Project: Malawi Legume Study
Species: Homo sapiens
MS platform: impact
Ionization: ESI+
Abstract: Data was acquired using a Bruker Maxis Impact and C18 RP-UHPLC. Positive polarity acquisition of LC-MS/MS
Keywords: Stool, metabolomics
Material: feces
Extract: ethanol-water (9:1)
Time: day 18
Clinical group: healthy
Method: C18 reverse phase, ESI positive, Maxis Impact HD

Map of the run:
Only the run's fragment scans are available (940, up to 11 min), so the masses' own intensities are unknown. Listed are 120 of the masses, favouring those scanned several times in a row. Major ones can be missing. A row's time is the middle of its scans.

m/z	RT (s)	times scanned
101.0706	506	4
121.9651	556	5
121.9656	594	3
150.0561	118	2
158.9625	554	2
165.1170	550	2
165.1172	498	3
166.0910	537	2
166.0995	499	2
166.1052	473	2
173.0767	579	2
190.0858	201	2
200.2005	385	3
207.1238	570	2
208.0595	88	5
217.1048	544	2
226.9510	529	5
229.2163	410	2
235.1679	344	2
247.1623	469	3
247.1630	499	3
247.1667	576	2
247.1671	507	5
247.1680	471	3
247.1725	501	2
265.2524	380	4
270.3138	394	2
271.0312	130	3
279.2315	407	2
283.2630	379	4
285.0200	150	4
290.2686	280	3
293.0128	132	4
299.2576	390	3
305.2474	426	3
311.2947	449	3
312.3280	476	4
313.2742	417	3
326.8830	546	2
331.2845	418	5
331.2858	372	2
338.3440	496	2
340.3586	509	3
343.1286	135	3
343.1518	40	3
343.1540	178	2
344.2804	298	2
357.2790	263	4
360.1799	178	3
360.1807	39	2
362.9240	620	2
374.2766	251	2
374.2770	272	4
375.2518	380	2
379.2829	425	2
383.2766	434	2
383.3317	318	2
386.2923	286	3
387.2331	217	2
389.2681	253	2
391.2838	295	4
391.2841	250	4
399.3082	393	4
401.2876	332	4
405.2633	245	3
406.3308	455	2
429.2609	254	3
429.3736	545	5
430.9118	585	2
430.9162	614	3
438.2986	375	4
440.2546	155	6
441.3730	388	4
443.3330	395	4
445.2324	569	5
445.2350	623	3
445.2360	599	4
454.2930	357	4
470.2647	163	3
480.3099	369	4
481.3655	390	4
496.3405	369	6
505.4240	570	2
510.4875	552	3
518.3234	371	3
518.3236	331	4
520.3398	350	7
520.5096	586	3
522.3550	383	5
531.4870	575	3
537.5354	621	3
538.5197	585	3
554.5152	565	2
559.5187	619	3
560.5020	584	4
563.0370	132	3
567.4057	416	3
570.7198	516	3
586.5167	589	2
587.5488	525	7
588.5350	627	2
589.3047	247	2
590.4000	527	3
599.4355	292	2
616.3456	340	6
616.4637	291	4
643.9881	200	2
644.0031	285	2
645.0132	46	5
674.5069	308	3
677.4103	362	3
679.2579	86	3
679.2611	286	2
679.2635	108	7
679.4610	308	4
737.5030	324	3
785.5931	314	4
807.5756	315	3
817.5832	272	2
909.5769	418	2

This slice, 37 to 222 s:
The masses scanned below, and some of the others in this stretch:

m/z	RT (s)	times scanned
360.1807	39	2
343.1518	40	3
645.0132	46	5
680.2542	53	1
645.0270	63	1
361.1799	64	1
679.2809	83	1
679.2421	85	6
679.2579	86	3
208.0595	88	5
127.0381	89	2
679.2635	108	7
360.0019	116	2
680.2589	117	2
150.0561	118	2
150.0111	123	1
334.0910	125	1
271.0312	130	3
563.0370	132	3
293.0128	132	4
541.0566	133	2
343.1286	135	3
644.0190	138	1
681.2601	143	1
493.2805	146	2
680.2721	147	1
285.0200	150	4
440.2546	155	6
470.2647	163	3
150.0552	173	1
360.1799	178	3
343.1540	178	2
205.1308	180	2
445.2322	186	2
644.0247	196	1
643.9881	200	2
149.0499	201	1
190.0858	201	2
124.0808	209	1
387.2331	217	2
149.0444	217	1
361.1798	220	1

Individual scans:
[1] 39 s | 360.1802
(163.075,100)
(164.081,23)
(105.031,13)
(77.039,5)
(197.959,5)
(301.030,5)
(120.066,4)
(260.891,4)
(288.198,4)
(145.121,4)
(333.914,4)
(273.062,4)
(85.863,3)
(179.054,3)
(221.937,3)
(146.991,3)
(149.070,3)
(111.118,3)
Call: Likely Di(propylene glycol) dibenzoate, CC(COCC(C)OC(=O)c1ccccc1)OC(=O)c1ccccc1 or a close isomer (C20H22O5, [M+NH4]+). Likely class: Benzene and substituted derivatives. This scan alone may not settle the call.
Assigned peaks: 77.039 C6H5+; 163.075 C10H11O2+ (C10H15NO3 lost)
Chance of each structure for C20H22O5 [M+NH4]+: Di(propylene glycol) dibenzoate, CC(COCC(C)OC(=O)c1ccccc1)OC(=O)c1ccccc1 0.46; 2-(2-benzoyloxypropoxy)propyl benzoate, CC(COC(=O)c1ccccc1)OCC(C)OC(=O)c1ccccc1 0.19; 2-(1-benzoyloxypropan-2-yloxy)propyl benzoate, CC(COC(=O)c1ccccc1)OC(C)COC(=O)c1ccccc1 0.09; 3-(3-benzoyloxypropoxy)propyl benzoate, O=C(OCCCOCCCOC(=O)c1ccccc1)c1ccccc1 0.08; not listed 0.18

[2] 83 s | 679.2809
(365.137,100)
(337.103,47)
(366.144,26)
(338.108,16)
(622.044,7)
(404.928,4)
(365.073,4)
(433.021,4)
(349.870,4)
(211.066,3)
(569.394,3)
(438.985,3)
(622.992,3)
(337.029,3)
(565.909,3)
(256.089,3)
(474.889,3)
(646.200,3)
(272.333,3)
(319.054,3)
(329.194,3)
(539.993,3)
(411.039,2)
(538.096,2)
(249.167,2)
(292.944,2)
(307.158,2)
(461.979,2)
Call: Candidate ion formulas, none certain: C30H47O17+ 0.37.

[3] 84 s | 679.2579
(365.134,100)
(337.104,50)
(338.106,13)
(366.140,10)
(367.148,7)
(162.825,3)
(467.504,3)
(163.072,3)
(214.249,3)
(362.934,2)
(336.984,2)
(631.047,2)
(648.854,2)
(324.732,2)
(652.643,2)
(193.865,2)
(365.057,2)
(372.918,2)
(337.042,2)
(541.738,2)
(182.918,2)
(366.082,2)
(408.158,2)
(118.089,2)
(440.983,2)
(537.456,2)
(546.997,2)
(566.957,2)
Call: Candidate ion formulas, none certain: C31H44NaO15+ 0.16.

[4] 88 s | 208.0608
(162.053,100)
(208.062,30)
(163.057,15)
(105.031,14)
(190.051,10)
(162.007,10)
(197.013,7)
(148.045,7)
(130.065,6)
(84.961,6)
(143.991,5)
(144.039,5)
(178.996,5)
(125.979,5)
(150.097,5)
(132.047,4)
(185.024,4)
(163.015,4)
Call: Ion formula C10H10NO4+; adduct and structure open. This scan alone may not settle the call.

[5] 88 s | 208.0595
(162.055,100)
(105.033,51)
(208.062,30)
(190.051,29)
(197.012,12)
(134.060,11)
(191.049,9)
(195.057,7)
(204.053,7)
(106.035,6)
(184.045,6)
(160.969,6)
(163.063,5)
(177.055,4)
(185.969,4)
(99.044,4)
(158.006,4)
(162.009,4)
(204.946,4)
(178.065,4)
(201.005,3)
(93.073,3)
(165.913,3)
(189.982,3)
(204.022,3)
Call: Likely formula C10H9NO4 ([M+H]+, ion C10H10NO4+). This scan alone may not settle the call.
Assigned peaks: 105.033 C7H5O+ (C3H5NO3 lost); 134.060 C8H8NO+ (C2H2O3 lost); 162.055 C9H8NO2+ (CH2O2 lost); 190.051 C10H8NO3+ (H2O lost); 208.062 C10H10NO4+ precursor

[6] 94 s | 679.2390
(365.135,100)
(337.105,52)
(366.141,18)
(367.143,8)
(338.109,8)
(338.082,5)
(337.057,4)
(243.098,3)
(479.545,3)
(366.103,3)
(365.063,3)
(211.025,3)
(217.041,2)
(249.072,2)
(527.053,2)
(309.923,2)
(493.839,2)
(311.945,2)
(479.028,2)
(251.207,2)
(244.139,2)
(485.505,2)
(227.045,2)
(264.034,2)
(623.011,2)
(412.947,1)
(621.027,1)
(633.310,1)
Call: Best ion formula, uncertain: C35H35N8O5S+. This scan alone may not settle the call.
Chance of each structure for C35H34N8O5S [M+H]+: [C-]#[N+]C(=Cc1cc2c(s1)-c1ccc(N(C)CCOC(=O)NCc3ccc(COc4nc(N)nc5nc[nH]c45)cc3)cc1C2(C)C)C(=O)OC 0.13; COC(=O)C(C#N)=Cc1cc2c(s1)-c1ccc(N(C)CCOC(=O)NCc3ccc(COc4nc(N)nc5nc[nH]c45)cc3)cc1C2(C)C 0.08; not listed 0.79

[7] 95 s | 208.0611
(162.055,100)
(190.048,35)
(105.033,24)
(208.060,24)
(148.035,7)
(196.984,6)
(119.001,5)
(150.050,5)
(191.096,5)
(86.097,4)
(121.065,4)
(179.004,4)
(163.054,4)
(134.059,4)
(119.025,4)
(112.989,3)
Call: Likely formula C10H9NO4 ([M+H]+, ion C10H10NO4+). This scan alone may not settle the call.
Assigned peaks: 105.033 C7H5O+ (C3H5NO3 lost); 121.065 C8H9O+ (C2HNO3 lost); 162.055 C9H8NO2+ (CH2O2 lost); 208.060 C10H10NO4+ precursor

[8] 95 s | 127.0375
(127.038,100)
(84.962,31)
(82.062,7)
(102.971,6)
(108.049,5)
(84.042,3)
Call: Likely inorganic or metal-containing ion. This scan alone may not settle the call.

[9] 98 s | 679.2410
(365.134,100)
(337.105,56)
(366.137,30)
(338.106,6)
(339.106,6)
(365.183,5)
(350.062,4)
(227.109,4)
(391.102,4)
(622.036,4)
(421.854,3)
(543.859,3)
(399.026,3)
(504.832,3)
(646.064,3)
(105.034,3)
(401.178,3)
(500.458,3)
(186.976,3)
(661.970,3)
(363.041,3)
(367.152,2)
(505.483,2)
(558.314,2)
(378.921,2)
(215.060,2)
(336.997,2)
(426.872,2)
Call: Best ion formula, uncertain: C35H35N8O5S+. This scan alone may not settle the call.
Assigned peaks: 339.106 C20H19O3S+
Chance of each structure for C35H34N8O5S [M+H]+: [C-]#[N+]C(=Cc1cc2c(s1)-c1ccc(N(C)CCOC(=O)NCc3ccc(COc4nc(N)nc5nc[nH]c45)cc3)cc1C2(C)C)C(=O)OC 0.15; COC(=O)C(C#N)=Cc1cc2c(s1)-c1ccc(N(C)CCOC(=O)NCc3ccc(COc4nc(N)nc5nc[nH]c45)cc3)cc1C2(C)C 0.09; not listed 0.76

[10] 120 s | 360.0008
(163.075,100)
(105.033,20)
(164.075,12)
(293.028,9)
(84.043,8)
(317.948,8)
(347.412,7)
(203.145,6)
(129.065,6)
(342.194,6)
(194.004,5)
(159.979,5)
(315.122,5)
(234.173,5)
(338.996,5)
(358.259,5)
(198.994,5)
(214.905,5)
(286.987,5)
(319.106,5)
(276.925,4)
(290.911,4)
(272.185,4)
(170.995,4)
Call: Candidate ion formulas, none certain: C10H13NNaO8P2+ 0.19.

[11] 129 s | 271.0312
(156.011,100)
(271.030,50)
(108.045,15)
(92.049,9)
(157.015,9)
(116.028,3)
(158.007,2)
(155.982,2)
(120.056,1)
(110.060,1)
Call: [M+H]+, C9H10N4O2S2, Cc1nnc(NS(=O)(=O)c2ccc(N)cc2)s1, sulfamethizole [level 2] Isomers are not excluded. (Benzene and substituted derivatives).
Assigned peaks: 92.049 C6H6N+ (C3H5N3O2S2 lost); 108.045 C6H6NO+ (C3H5N3OS2 lost); 116.028 C3H6N3S+ (C6H5NO2S lost); 156.011 C6H6NO2S+ (C3H5N3S lost); 271.030 C9H11N4O2S2+ precursor

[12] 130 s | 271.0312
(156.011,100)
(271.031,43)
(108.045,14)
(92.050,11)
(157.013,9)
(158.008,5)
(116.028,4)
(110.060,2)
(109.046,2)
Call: Level 2: sulfamethizole | C9H10N4O2S2 | [M+H]+ | Cc1nnc(NS(=O)(=O)c2ccc(N)cc2)s1. (Benzenoids > Benzene and substituted derivatives).
Assigned peaks: 92.050 C6H6N+ (C3H5N3O2S2 lost); 108.045 C6H6NO+ (C3H5N3OS2 lost); 116.028 C3H6N3S+ (C6H5NO2S lost); 156.011 C6H6NO2S+ (C3H5N3S lost); 271.031 C9H11N4O2S2+ precursor

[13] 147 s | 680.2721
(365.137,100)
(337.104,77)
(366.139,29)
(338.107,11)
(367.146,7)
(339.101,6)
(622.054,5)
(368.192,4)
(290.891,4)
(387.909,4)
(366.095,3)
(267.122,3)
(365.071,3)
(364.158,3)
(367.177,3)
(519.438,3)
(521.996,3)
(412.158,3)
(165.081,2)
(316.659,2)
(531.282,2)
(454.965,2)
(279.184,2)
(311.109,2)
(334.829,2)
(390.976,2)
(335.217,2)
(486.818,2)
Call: Candidate ion formulas, none certain: C36H42NO12+ 0.12.

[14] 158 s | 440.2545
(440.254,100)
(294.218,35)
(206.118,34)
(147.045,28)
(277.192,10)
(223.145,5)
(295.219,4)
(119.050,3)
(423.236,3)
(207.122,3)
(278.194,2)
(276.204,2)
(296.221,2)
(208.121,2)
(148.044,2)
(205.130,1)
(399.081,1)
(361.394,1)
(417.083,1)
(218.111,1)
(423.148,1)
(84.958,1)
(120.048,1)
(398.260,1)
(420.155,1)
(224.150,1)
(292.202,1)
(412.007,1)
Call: Ion formula C25H34N3O4+; adduct and structure open. Likely class: Cinnamic acids and derivatives.
Assigned peaks: 119.050 C8H7O+; 147.045 C9H7O2+; 206.118 C12H16NO2+; 223.145 C12H19N2O2+; 277.192 C16H25N2O2+ (C9H9NO2 lost); 294.218 C16H28N3O2+ (C9H6O2 lost); 440.254 C25H34N3O4+ precursor

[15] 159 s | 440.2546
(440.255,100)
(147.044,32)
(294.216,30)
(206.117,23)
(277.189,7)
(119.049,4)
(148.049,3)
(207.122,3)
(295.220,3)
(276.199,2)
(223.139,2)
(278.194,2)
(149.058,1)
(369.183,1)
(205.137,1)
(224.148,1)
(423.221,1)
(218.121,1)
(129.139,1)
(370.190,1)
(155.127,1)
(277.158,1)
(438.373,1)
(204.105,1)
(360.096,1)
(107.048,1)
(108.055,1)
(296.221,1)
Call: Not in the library, but it fragments like Dicoumaroyl Spermidine (O=C(C=Cc1ccc(O)cc1)NCCCCNCCCNC(=O)C=Cc1ccc(O)cc1) offset by +2.0157 = +H2. Formula C25H33N3O4, [M+H]+. Reads as two more hydrogens (a reduced form). The link is tentative.
Assigned peaks: 119.049 C8H7O+; 129.139 C7H17N2+; 147.044 C9H7O2+; 206.117 C12H16NO2+; 277.189 C16H25N2O2+ (C9H9NO2 lost); 294.216 C16H28N3O2+ (C9H6O2 lost); 440.255 C25H34N3O4+ precursor

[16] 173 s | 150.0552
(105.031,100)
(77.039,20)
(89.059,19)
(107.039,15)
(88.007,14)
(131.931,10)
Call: Fragments with one fitting formula: 77.039 C6H5+.

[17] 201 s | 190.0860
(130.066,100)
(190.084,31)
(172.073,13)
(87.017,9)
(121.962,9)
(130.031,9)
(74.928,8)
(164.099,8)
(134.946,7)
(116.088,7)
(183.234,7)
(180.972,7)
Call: Likely formula C11H11NO2 ([M+H]+, ion C11H12NO2+). Likely class: Indoles and derivatives.
Assigned peaks: 130.066 C9H8N+ (C2H4O2 lost)
Chance of each structure for C11H11NO2 [M+H]+: Indole-3-propionic acid, O=C(O)CCc1c[nH]c2ccccc12 0.46; not listed 0.54

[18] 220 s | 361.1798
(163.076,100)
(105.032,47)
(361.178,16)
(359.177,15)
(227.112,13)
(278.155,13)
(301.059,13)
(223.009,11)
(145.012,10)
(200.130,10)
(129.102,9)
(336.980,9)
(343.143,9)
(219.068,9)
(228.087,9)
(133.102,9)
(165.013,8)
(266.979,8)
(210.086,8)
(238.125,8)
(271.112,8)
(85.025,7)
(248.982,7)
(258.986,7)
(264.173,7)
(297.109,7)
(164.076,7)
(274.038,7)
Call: Fragments with one fitting formula: 133.102 C10H13+.

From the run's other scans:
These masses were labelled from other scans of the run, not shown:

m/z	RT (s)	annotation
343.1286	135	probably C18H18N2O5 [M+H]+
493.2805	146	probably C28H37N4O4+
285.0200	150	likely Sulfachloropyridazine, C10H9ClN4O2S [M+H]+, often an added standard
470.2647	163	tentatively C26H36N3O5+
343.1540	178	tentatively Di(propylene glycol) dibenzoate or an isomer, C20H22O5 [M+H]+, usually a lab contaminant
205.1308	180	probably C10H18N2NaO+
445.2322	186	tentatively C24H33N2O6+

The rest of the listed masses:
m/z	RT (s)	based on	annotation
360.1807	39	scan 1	likely Di(propylene glycol) dibenzoate or an isomer, C20H22O5 [M+NH4]+, usually a lab contaminant
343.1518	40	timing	probably [M+H]+ of the molecule that gives 360.1807 (likely Di(propylene glycol) dibenzoate or an isomer), usually a lab contaminant
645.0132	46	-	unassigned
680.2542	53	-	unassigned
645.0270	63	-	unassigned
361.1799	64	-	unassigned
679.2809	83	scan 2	unassigned
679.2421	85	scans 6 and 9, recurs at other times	tentatively C35H35N8O5S+ (perhaps background, or a peak's tail)
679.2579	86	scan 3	unassigned
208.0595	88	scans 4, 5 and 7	probably C10H9NO4 [M+H]+
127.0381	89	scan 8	probably an inorganic or metal-containing ion
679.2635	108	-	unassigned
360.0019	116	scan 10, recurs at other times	unassigned (perhaps background, or a peak's tail)
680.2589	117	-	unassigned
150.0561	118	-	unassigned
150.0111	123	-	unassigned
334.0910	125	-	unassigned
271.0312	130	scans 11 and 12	putatively sulfamethizole, C9H10N4O2S2 [M+H]+, often an added standard
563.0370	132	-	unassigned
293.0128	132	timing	probably [M+Na]+ of the molecule that gives 271.0312 (putatively sulfamethizole), often an added standard
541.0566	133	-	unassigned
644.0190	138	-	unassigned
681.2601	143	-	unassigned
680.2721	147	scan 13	unassigned
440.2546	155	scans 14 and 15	probably C25H33N3O4 [M+H]+
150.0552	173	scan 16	unassigned
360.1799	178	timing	probably [M+NH4]+ of the molecule that gives 343.1540 (tentatively Di(propylene glycol) dibenzoate or an isomer), usually a lab contaminant
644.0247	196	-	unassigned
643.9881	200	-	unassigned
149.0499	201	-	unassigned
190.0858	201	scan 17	probably C11H11NO2 [M+H]+
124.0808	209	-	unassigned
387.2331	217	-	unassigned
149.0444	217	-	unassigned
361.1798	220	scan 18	unassigned

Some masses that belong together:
- At 39 s, 2 masses probably come from one molecule, likely Di(propylene glycol) dibenzoate or an isomer (C20H22O5), usually a lab contaminant: 360.1807 [M+NH4]+ and 343.1518 [M+H]+.
- At 130 s, 2 masses probably come from one molecule, putatively sulfamethizole (C9H10N4O2S2), often an added standard: 271.0312 [M+H]+ and 293.0128 [M+Na]+.
- At 178 s, 2 masses probably come from one molecule, tentatively Di(propylene glycol) dibenzoate or an isomer (C20H22O5), usually a lab contaminant: 343.1540 [M+H]+ and 360.1799 [M+NH4]+.